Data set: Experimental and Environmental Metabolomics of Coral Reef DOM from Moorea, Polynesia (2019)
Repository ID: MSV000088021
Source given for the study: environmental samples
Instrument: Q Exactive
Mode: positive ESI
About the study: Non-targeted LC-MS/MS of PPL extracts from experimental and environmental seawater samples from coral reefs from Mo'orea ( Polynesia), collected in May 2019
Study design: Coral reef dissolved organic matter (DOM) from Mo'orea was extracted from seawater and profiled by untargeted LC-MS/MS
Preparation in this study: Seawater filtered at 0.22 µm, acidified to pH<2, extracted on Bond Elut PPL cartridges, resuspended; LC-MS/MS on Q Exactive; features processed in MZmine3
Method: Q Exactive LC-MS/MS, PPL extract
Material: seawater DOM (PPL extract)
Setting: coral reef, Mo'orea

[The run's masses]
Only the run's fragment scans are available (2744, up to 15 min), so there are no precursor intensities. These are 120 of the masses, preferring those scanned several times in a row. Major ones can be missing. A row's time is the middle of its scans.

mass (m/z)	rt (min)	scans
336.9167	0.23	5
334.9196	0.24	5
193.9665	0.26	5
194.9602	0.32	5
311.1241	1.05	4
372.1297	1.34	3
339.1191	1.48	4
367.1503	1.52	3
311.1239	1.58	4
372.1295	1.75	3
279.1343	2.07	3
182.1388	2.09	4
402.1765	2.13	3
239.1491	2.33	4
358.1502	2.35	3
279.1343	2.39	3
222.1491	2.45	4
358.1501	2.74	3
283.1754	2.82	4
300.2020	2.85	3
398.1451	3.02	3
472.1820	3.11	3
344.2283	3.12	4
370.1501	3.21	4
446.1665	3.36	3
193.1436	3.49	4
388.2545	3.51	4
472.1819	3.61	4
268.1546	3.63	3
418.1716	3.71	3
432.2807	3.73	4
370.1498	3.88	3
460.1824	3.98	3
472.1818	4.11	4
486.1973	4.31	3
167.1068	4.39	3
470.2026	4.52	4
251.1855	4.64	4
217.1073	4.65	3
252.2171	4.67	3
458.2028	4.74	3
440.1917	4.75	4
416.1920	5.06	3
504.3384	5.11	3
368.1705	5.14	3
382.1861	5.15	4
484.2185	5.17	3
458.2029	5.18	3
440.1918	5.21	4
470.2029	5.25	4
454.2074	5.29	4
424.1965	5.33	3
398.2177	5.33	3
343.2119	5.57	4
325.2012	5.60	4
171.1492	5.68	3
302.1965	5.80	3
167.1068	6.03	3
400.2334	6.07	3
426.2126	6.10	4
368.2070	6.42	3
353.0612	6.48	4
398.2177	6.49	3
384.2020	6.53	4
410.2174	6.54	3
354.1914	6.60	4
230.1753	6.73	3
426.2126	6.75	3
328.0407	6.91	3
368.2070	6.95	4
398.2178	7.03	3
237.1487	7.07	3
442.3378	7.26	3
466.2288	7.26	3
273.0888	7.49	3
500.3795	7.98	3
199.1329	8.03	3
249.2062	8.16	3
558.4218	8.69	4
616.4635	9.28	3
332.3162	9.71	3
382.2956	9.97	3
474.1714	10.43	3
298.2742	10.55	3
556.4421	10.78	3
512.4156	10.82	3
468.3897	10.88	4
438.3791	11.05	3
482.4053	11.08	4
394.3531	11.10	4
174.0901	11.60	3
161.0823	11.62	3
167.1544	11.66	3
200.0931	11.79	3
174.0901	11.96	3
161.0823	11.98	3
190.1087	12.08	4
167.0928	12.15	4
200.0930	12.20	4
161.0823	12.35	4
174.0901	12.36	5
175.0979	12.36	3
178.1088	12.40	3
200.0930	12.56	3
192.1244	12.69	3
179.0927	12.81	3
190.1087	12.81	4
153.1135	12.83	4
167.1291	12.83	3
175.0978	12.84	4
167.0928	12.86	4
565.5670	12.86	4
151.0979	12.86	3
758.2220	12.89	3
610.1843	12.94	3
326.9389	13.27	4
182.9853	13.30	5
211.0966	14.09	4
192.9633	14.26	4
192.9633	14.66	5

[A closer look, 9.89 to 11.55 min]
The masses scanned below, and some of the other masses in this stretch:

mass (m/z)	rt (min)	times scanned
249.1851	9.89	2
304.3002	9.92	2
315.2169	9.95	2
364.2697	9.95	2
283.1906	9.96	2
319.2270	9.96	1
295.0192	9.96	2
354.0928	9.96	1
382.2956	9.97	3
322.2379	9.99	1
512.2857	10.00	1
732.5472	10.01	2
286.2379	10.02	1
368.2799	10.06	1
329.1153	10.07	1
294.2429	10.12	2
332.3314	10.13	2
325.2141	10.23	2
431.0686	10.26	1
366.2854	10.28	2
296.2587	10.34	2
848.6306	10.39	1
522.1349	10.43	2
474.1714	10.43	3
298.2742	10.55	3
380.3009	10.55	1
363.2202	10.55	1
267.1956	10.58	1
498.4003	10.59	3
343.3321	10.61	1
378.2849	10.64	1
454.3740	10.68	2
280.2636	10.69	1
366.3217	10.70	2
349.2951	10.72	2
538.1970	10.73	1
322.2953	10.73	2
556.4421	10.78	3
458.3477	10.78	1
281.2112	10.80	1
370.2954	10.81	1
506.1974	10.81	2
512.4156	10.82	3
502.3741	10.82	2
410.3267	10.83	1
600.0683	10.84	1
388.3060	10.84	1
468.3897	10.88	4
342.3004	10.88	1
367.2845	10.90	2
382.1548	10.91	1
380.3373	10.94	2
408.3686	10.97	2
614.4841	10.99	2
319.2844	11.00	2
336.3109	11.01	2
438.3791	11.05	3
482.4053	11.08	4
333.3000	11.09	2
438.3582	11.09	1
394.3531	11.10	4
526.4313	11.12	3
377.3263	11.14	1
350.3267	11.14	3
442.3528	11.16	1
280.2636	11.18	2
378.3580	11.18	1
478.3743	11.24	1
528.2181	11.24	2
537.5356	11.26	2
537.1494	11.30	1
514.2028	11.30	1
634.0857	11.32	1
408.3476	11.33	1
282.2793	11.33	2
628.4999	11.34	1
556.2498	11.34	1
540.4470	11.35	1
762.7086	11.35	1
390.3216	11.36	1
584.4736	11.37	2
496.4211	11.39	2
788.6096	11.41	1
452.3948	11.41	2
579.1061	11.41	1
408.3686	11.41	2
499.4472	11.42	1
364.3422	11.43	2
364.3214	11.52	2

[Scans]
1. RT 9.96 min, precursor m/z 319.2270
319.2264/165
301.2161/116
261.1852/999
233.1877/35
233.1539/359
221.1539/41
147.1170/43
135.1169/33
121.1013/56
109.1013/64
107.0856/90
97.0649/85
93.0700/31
The ion is C20H31O3+.
Peaks:
- 97.0649: C6H9O+
- 107.0856: C8H11+
- 109.1013: C8H13+
- 121.1013: C9H13+
- 147.1170: C11H15+
- 221.1539: C14H21O2+ loss of C6H10O
- 233.1539: C15H21O2+ loss of C5H10O
- 261.1852: C17H25O2+ loss of C3H6O
- 301.2161: C20H29O2+ loss of H2O
- 319.2264: precursor

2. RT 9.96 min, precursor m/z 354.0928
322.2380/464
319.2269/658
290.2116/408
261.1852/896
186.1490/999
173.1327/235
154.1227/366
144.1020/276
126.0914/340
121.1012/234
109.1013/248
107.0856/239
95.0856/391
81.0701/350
Low-mass fragments fit 144.1020 C7H14NO2+, 126.0914 C7H12NO+, 121.1012 C9H13+, 109.1013 C8H13+, 107.0856 C8H11+, 95.0856 C7H11+, 81.0701 C6H9+.

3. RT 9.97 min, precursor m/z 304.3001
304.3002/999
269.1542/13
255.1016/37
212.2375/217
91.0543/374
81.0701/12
[M]+ of C21H38N: Benzododecinium, CCCCCCCCCCCC[N+](C)(C)Cc1ccccc1, or an isomer much like it. Class: Benzene and substituted derivatives.
Peaks:
- 91.0543: C7H7+
- 212.2375: C14H30N+ loss of C7H8
- 304.3002: precursor

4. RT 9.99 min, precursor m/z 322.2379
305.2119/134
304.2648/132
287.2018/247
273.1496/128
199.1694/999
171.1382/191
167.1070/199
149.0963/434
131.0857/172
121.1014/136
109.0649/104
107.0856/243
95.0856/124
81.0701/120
The ion is C19H32NO3+.
Peaks:
- 81.0701: C6H9+
- 95.0856: C7H11+
- 107.0856: C8H11+
- 109.0649: C7H9O+
- 121.1014: C9H13+
- 131.0857: C10H11+
- 149.0963: C10H13O+
- 167.1070: C10H15O2+
- 171.1382: C10H19O2+
- 199.1694: C12H23O2+
- 287.2018: C19H27O2+ loss of H2O + NH3
- 305.2119: C19H29O3+ loss of NH3

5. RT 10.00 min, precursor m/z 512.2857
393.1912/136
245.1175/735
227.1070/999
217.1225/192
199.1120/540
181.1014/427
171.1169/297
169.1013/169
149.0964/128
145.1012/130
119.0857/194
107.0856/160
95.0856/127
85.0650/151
Ion C26H42NO9+, likely [M+NH4]+ of C26H38O9; structure open.
Peaks:
- 85.0650: C5H9O+
- 95.0856: C7H11+
- 107.0856: C8H11+
- 119.0857: C9H11+
- 145.1012: C11H13+
- 149.0964: C10H13O+
- 169.1013: C13H13+
- 171.1169: C13H15+
- 181.1014: C14H13+
- 199.1120: C14H15O+
- 217.1225: C14H17O2+
- 227.1070: C15H15O2+
- 245.1175: C15H17O3+
- 393.1912: C21H29O7+

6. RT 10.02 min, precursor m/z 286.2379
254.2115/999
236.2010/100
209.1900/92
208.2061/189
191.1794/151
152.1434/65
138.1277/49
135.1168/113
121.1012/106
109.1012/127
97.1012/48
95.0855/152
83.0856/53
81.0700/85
Ion C16H32NO3+, likely [M+H]+ of C16H31NO3; structure open.
Peaks:
- 81.0700: C6H9+
- 83.0856: C6H11+
- 95.0855: C7H11+
- 97.1012: C7H13+
- 109.1012: C8H13+
- 121.1012: C9H13+
- 135.1168: C10H15+
- 138.1277: C9H16N+
- 152.1434: C10H18N+
- 191.1794: C14H23+
- 208.2061: C14H26N+ loss of C2H6O3
- 209.1900: C14H25O+ loss of C2H7NO2
- 236.2010: C15H26NO+
- 254.2115: C15H28NO2+ loss of CH4O

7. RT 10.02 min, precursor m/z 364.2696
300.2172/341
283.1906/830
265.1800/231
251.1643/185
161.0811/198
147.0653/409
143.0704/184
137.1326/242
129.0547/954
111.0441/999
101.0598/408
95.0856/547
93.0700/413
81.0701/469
The ion is C18H38NO6+. Class: Fatty Acyls.
Peaks:
- 81.0701: C6H9+
- 93.0700: C7H9+
- 95.0856: C7H11+
- 101.0598: C5H9O2+
- 111.0441: C6H7O2+
- 129.0547: C6H9O3+
- 137.1326: C10H17+
- 143.0704: C7H11O3+
- 147.0653: C6H11O4+
- 161.0811: C7H13O4+
- 251.1643: C15H23O3+
- 265.1800: C16H25O3+
- 283.1906: C16H27O4+
- 300.2172: C16H30NO4+

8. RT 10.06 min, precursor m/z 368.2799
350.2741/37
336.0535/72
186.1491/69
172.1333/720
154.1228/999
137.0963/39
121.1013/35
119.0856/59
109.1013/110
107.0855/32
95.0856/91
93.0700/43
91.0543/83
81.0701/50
The ion is C21H38NO4+.
Peaks:
- 81.0701: C6H9+
- 91.0543: C7H7+
- 93.0700: C7H9+
- 95.0856: C7H11+
- 109.1013: C8H13+
- 119.0856: C9H11+
- 154.1228: C9H16NO+
- 172.1333: C9H18NO2+
- 186.1491: C10H20NO2+

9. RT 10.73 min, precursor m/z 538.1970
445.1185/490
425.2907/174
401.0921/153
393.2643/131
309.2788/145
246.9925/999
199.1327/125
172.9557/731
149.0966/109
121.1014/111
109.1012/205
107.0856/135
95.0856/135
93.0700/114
Low-mass fragments fit 149.0966 C10H13O+, 121.1014 C9H13+, 109.1012 C8H13+, 107.0856 C8H11+, 95.0856 C7H11+, 93.0700 C7H9+. Tentative formulas, best first: C22H38NO10P2+ 0.24.

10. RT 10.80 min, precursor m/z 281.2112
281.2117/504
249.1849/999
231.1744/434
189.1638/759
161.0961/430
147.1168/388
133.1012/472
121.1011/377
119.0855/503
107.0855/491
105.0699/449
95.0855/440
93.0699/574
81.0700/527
The ion is C17H29O3+.
Peaks:
- 81.0700: C6H9+
- 93.0699: C7H9+
- 95.0855: C7H11+
- 105.0699: C8H9+
- 107.0855: C8H11+
- 119.0855: C9H11+
- 121.1011: C9H13+
- 133.1012: C10H13+
- 147.1168: C11H15+
- 189.1638: C14H21+ loss of C3H8O3
- 231.1744: C16H23O+
- 249.1849: C16H25O2+ loss of CH4O
- 281.2117: precursor

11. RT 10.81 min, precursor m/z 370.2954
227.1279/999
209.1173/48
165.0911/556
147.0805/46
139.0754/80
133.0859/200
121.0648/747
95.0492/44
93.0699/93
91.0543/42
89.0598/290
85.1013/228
Ion C21H40NO4+, likely [M+NH4]+ of C21H36O4; structure open. Class: Phenol ethers.
Ranked candidates for C21H36O4 [M+NH4]+:
- CCCCCCC(C)(C)c1ccc(OCCOCCOCCO)cc1: 0.29
- not listed: 0.71
Peaks:
- 85.1013: C6H13+
- 91.0543: C7H7+
- 93.0699: C7H9+
- 95.0492: C6H7O+
- 121.0648: C8H9O+
- 139.0754: C8H11O2+
- 147.0805: C10H11O+
- 165.0911: C10H13O2+
- 227.1279: C12H19O4+

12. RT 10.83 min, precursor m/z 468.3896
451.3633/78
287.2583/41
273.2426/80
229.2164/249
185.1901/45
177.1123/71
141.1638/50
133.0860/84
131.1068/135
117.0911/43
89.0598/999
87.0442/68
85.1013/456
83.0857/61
Ion C24H54NO7+, likely [M+NH4]+ of C24H50O7; structure open. Class: Organooxygen compounds.
Peaks:
- 83.0857: C6H11+
- 85.1013: C6H13+
- 87.0442: C4H7O2+
- 117.0911: C6H13O2+
- 131.1068: C7H15O2+
- 141.1638: C10H21+
- 185.1901: C12H25O+
- 229.2164: C14H29O2+
- 451.3633: C24H51O7+ loss of NH3

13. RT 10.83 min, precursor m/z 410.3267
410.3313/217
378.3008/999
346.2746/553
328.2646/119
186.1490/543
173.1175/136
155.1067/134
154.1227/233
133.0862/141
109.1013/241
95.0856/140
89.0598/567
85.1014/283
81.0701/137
The ion is C24H44NO4+.
Peaks:
- 81.0701: C6H9+
- 85.1014: C6H13+
- 95.0856: C7H11+
- 109.1013: C8H13+
- 154.1227: C9H16NO+
- 155.1067: C9H15O2+
- 173.1175: C9H17O3+
- 186.1490: C10H20NO2+
- 328.2646: C22H34NO+
- 346.2746: C22H36NO2+
- 378.3008: C23H40NO3+ loss of CH4O
- 410.3313: precursor

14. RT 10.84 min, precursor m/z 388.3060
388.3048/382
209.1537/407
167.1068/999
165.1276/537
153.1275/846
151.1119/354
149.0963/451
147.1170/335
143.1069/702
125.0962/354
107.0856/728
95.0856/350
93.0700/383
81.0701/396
The ion is C21H42NO5+.
Peaks:
- 81.0701: C6H9+
- 93.0700: C7H9+
- 95.0856: C7H11+
- 107.0856: C8H11+
- 125.0962: C8H13O+
- 143.1069: C8H15O2+
- 147.1170: C11H15+
- 149.0963: C10H13O+
- 151.1119: C10H15O+
- 153.1275: C10H17O+
- 165.1276: C11H17O+
- 167.1068: C10H15O2+
- 209.1537: C13H21O2+
- 388.3048: precursor

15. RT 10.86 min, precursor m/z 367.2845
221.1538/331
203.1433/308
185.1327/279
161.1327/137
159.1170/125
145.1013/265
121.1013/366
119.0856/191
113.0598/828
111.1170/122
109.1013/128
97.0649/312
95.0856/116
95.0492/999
The ion is C22H39O4+.
Peaks:
- 95.0492: C6H7O+
- 95.0856: C7H11+
- 97.0649: C6H9O+
- 109.1013: C8H13+
- 111.1170: C8H15+
- 113.0598: C6H9O2+
- 119.0856: C9H11+
- 121.1013: C9H13+
- 145.1013: C11H13+
- 159.1170: C12H15+
- 161.1327: C12H17+
- 185.1327: C14H17+
- 221.1538: C14H21O2+

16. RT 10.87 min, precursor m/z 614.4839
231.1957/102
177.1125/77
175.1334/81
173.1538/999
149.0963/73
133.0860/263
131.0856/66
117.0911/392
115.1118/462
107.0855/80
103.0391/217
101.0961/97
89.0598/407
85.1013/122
Ion C31H68NO10+, likely [M+NH4]+ of C31H64O10; structure open. Class: Organooxygen compounds.
Ranked candidates for C31H64O10 [M+NH4]+:
- CCCCOCC(C)OCC(C)OCC(C)OCC(C)OCC(C)OCC(C)OCC(C)OCC(C)OCC(C)O: 0.43
- CCCCOC(C)COC(C)COC(C)COC(C)COC(C)COC(C)COC(C)COC(C)COC(C)CO: 0.14
- not listed: 0.43
Peaks:
- 85.1013: C6H13+
- 89.0598: C4H9O2+
- 101.0961: C6H13O+
- 103.0391: C4H7O3+
- 107.0855: C8H11+
- 115.1118: C7H15O+
- 117.0911: C6H13O2+
- 131.0856: C10H11+
- 133.0860: C6H13O3+
- 149.0963: C10H13O+
- 173.1538: C10H21O2+
- 175.1334: C9H19O3+
- 177.1125: C8H17O4+
- 231.1957: C13H27O3+

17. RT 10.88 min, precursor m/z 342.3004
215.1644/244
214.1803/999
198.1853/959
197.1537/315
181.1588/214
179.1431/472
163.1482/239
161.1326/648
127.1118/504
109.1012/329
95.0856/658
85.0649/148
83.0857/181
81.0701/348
The ion is C20H40NO3+.
Peaks:
- 81.0701: C6H9+
- 83.0857: C6H11+
- 85.0649: C5H9O+
- 95.0856: C7H11+
- 109.1012: C8H13+
- 127.1118: C8H15O+
- 161.1326: C12H17+
- 163.1482: C12H19+
- 179.1431: C12H19O+
- 181.1588: C12H21O+
- 197.1537: C12H21O2+
- 198.1853: C12H24NO+
- 214.1803: C12H24NO2+
- 215.1644: C12H23O3+

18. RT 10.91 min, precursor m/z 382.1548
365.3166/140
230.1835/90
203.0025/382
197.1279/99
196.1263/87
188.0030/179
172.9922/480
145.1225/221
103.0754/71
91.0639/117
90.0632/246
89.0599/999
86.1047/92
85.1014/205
Low-mass fragments fit 145.1225 C8H17O2+, 103.0754 C5H11O2+, 89.0599 C4H9O2+, 85.1014 C6H13+. Often a marker: 89.0599 (polyethylene glycol unit); isomers are possible.

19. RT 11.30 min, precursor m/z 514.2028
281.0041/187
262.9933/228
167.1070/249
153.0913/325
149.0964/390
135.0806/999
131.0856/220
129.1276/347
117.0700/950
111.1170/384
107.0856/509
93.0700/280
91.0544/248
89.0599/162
Low-mass fragments fit 167.1070 C10H15O2+, 153.0913 C9H13O2+, 149.0964 C10H13O+, 135.0806 C9H11O+, 131.0856 C10H11+, 129.1276 C8H17O+, 117.0700 C9H9+, 111.1170 C8H15+, 107.0856 C8H11+, 93.0700 C7H9+, 91.0544 C7H7+, 89.0599 C4H9O2+. Often a marker: 91.0544 (benzyl or tropylium), 89.0599 (polyethylene glycol unit); isomers are possible. Tentative formulas, best first: C22H32N3O11+ 0.09.

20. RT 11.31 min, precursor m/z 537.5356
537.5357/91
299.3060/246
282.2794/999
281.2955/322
Likely N-[2-(hexadecanoylamino)ethyl]hexadecanamide, CCCCCCCCCCCCCCCC(=O)NCCNC(=O)CCCCCCCCCCCCCCC or a close isomer (C34H68N2O2, [M+H]+). Class: Fatty Acyls.
Peaks:
- 281.2955: C18H37N2+
- 282.2794: C18H36NO+
- 299.3060: C18H39N2O+
- 537.5357: precursor

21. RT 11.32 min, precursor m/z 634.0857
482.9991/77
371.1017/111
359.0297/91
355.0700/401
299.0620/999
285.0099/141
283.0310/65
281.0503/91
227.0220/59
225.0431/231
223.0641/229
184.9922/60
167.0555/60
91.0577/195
Likely siloxane background ion.

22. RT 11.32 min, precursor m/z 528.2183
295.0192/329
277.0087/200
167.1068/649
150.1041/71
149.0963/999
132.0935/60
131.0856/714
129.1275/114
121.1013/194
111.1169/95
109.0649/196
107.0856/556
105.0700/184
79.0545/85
Low-mass fragments fit 167.1068 C10H15O2+, 149.0963 C10H13O+, 131.0856 C10H11+, 129.1275 C8H17O+, 121.1013 C9H13+, 111.1169 C8H15+, 109.0649 C7H9O+, 107.0856 C8H11+, 105.0700 C8H9+, 79.0545 C6H7+. Tentative formulas, best first: C25H39NO7PS+ 0.11.

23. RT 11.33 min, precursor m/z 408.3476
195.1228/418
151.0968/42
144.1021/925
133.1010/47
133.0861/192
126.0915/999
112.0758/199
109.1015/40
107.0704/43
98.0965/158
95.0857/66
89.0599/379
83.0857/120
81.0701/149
Ion C25H46NO3+, likely [M+H]+ of C25H45NO3; structure open. A better scan would help confirm this.
Peaks:
- 81.0701: C6H9+
- 83.0857: C6H11+
- 95.0857: C7H11+
- 98.0965: C6H12N+
- 107.0704: C4H11O3+
- 109.1015: C8H13+
- 112.0758: C6H10NO+
- 126.0915: C7H12NO+
- 133.1010: C10H13+
- 144.1021: C7H14NO2+

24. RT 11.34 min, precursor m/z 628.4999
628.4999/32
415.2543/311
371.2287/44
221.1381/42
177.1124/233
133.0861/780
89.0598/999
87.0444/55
Tentatively CCCCCCCCCCCCCCOCCOCCOCCOCCOCCOCCOCCOCCOCCO or a related isomer (C32H66O10, [M+NH4]+). Class: Organooxygen compounds.
Peaks:
- 87.0444: C4H7O2+
- 89.0598: C4H9O2+
- 133.0861: C6H13O3+
- 177.1124: C8H17O4+
- 221.1381: C10H21O5+
- 371.2287: C16H35O9+
- 415.2543: C18H39O10+
- 628.4999: precursor

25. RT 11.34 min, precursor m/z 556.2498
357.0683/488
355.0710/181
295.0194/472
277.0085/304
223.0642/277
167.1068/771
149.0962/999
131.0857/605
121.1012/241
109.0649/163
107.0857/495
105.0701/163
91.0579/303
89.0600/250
Low-mass fragments fit 167.1068 C10H15O2+, 149.0962 C10H13O+, 131.0857 C10H11+, 121.1012 C9H13+, 109.0649 C7H9O+, 107.0857 C8H11+, 105.0701 C8H9+, 89.0600 C4H9O2+. Often a marker: 89.0600 (polyethylene glycol unit); isomers are possible.

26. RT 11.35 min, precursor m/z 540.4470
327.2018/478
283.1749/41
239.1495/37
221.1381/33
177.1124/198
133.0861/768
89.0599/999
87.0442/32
Tentatively CCCCCCCCCCCCCCOCCOCCOCCOCCOCCOCCOCCO or a related isomer (C28H58O8, [M+NH4]+). Class: Organooxygen compounds.
Peaks:
- 283.1749: C12H27O7+
- 327.2018: C14H31O8+

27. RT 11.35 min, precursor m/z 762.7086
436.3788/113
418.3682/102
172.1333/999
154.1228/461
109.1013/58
Low-mass fragments fit 172.1333 C9H18NO2+, 154.1228 C9H16NO+, 109.1013 C8H13+.

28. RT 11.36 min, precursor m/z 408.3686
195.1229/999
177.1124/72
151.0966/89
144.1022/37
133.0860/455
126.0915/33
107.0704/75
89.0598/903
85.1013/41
Tentatively 2-[2-[2-(2-tetradecoxyethoxy)ethoxy]ethoxy]ethanol, CCCCCCCCCCCCCCOCCOCCOCCOCCO or a related isomer (C22H46O5, [M+NH4]+). Class: Organooxygen compounds.
Peaks:
- 85.1013: C6H13+
- 107.0704: C4H11O3+
- 151.0966: C6H15O4+
- 195.1229: C8H19O5+

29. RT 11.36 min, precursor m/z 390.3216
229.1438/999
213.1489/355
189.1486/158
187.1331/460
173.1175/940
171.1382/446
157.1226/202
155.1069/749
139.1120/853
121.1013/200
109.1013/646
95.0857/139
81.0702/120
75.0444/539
Tentative composition C21H44NO5+.
Peaks:
- 75.0444: C3H7O2+
- 81.0702: C6H9+
- 95.0857: C7H11+
- 109.1013: C8H13+
- 121.1013: C9H13+
- 139.1120: C9H15O+
- 155.1069: C9H15O2+
- 157.1226: C9H17O2+
- 171.1382: C10H19O2+
- 173.1175: C9H17O3+
- 187.1331: C10H19O3+
- 189.1486: C10H21O3+
- 213.1489: C12H21O3+

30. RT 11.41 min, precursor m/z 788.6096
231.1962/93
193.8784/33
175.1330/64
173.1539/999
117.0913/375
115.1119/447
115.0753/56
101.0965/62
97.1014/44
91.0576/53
Ion C40H86NO13+, likely [M+NH4]+ of C40H82O13; structure open. Class: Organooxygen compounds.
Ranked candidates for C40H82O13 [M+NH4]+:
- CCCCOCC(C)OCC(C)OCC(C)OCC(C)OCC(C)OCC(C)OCC(C)OCC(C)OCC(C)OCC(C)OCC(C)OCC(C)O: 0.49
- CCCCOC(C)COC(C)COC(C)COC(C)COC(C)COC(C)COC(C)COC(C)COC(C)COC(C)COC(C)COC(C)CO: 0.15
- not listed: 0.36
Peaks:
- 97.1014: C7H13+
- 101.0965: C6H13O+
- 115.0753: C6H11O2+
- 115.1119: C7H15O+
- 117.0913: C6H13O2+
- 173.1539: C10H21O2+
- 175.1330: C9H19O3+
- 231.1962: C13H27O3+

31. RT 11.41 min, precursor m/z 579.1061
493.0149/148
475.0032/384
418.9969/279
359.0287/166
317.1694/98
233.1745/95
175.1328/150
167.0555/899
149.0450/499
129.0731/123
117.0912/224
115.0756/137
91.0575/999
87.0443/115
Likely siloxane background ion.

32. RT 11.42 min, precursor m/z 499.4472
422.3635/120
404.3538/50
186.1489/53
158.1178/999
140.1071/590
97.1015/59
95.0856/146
Likely the lipid CAR 22:1 (C29H55NO4, [M+NH4]+).
Peaks:
- 95.0856: C7H11+
- 97.1015: C7H13+
- 140.1071: C8H14NO+
- 158.1178: C8H16NO2+
- 186.1489: C10H20NO2+
- 404.3538: C26H46NO2+
- 422.3635: C26H48NO3+

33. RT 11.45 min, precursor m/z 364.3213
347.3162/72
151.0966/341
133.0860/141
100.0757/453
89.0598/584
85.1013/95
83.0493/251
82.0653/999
The ion is C23H42NO2+. A better scan would help confirm this.
Peaks:
- 82.0653: C5H8N+
- 83.0493: C5H7O+
- 85.1013: C6H13+
- 100.0757: C5H10NO+

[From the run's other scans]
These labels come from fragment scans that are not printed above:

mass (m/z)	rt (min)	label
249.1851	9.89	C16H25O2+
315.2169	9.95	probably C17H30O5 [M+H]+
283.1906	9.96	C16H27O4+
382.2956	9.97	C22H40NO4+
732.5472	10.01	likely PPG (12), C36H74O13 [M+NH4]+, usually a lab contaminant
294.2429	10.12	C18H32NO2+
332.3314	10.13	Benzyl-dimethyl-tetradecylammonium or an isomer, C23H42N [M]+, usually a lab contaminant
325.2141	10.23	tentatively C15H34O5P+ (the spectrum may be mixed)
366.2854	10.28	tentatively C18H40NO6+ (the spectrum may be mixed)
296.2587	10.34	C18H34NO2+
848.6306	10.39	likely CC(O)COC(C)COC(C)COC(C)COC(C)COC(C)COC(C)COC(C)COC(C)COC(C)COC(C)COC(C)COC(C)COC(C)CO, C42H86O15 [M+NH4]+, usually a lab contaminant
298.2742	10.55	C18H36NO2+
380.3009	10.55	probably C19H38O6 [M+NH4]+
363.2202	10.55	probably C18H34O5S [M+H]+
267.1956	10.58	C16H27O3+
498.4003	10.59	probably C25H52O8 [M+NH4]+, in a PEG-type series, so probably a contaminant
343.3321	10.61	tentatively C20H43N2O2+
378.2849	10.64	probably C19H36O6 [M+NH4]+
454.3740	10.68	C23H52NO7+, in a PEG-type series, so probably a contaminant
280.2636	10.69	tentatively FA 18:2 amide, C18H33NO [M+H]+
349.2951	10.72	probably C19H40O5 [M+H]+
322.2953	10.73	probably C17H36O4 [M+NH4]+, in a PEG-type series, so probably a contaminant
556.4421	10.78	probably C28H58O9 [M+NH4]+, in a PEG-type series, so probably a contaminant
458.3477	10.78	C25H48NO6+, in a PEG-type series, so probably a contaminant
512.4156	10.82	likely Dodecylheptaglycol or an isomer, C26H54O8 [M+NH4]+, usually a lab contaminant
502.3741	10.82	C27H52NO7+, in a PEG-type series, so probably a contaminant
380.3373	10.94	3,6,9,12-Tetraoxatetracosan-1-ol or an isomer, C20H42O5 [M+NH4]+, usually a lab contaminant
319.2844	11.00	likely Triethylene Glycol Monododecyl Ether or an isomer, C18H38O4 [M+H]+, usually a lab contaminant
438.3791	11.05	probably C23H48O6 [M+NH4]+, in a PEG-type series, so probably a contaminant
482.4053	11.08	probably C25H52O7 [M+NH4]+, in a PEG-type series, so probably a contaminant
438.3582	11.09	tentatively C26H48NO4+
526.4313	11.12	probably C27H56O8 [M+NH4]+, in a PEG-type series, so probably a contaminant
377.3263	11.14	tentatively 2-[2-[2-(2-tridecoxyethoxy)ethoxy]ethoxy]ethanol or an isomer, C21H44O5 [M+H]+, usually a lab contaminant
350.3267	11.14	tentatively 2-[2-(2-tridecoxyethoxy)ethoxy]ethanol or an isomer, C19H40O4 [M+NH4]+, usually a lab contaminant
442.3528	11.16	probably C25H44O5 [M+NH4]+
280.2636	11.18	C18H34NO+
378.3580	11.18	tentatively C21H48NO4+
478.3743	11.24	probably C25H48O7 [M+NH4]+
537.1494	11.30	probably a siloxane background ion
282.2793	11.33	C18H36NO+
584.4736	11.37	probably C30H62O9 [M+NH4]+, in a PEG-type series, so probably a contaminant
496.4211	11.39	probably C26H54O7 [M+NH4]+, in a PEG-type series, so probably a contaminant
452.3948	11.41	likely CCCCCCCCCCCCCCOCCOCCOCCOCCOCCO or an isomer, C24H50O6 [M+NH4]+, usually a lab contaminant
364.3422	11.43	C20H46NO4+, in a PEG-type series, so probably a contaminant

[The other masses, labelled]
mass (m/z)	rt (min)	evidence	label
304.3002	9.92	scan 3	Benzododecinium or an isomer, C21H38N [M]+, usually a lab contaminant
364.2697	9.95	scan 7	C18H38NO6+
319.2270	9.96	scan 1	C20H31O3+
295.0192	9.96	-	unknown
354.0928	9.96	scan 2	unknown
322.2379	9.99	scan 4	C19H32NO3+
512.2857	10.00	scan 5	probably C26H38O9 [M+NH4]+
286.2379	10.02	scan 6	probably C16H31NO3 [M+H]+
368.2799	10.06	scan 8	C21H38NO4+
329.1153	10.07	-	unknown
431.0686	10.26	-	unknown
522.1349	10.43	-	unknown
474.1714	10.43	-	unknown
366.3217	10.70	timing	probably [M+NH4]+ of the molecule that gives 349.2951 (C19H40O5)
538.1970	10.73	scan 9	unknown
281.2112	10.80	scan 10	C17H29O3+
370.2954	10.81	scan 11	probably C21H36O4 [M+NH4]+, in a PEG-type series, so probably a contaminant
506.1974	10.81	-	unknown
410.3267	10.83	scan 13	C24H44NO4+
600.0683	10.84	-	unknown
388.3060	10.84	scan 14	C21H42NO5+
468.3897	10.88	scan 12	probably C24H50O7 [M+NH4]+, in a PEG-type series, so probably a contaminant
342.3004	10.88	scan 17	C20H40NO3+
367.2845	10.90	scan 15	C22H39O4+
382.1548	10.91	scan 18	unknown
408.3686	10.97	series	probably a PEG-type polymer or detergent, in a series with steps of C2H4O
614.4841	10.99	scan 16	probably C31H64O10 [M+NH4]+
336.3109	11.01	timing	probably [M+NH4]+ of the molecule that gives 319.2844 (likely Triethylene Glycol Monododecyl Ether or an isomer), usually a lab contaminant
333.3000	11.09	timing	probably [M+H]+ of the molecule that gives 350.3267 (tentatively 2-[2-(2-tridecoxyethoxy)ethoxy]ethanol or an isomer), usually a lab contaminant
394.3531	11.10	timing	probably [M+NH4]+ of the molecule that gives 377.3263 (C21H44O5), usually a lab contaminant
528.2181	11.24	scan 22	unknown
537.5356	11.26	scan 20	likely N-[2-(hexadecanoylamino)ethyl]hexadecanamide or an isomer, C34H68N2O2 [M+H]+, usually a lab contaminant
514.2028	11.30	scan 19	unknown
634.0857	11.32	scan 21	probably a siloxane background ion
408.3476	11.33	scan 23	probably C25H45NO3 [M+H]+
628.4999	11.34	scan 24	tentatively CCCCCCCCCCCCCCOCCOCCOCCOCCOCCOCCOCCOCCOCCO or an isomer, C32H66O10 [M+NH4]+, usually a lab contaminant
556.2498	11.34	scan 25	unknown
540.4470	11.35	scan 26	tentatively CCCCCCCCCCCCCCOCCOCCOCCOCCOCCOCCOCCO or an isomer, C28H58O8 [M+NH4]+, usually a lab contaminant
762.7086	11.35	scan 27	unknown
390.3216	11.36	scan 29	tentatively C21H44NO5+
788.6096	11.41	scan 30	probably C40H82O13 [M+NH4]+
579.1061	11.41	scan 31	probably a siloxane background ion
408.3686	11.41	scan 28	tentatively 2-[2-[2-(2-tetradecoxyethoxy)ethoxy]ethoxy]ethanol or an isomer, C22H46O5 [M+NH4]+, usually a lab contaminant
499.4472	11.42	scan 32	likely CAR 22:1, C29H55NO4 [M+NH4]+
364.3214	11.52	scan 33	probably C23H42NO2+

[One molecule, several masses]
- At 10.72 min, 2 masses probably come from one molecule, C19H40O5: 349.2951 [M+H]+ and 366.3217 [M+NH4]+.
- At 11.00 min, 2 masses probably come from one molecule, likely Triethylene Glycol Monododecyl Ether or an isomer (C18H38O4), usually a lab contaminant: 319.2844 [M+H]+ and 336.3109 [M+NH4]+.
- At 11.14 min, 2 masses probably come from one molecule, tentatively 2-[2-[2-(2-tridecoxyethoxy)ethoxy]ethoxy]ethanol or an isomer (C21H44O5), usually a lab contaminant: 377.3263 [M+H]+ and 394.3531 [M+NH4]+.
- At 11.14 min, 2 masses probably come from one molecule, tentatively 2-[2-(2-tridecoxyethoxy)ethoxy]ethanol or an isomer (C19H40O4), usually a lab contaminant: 350.3267 [M+NH4]+ and 333.3000 [M+H]+.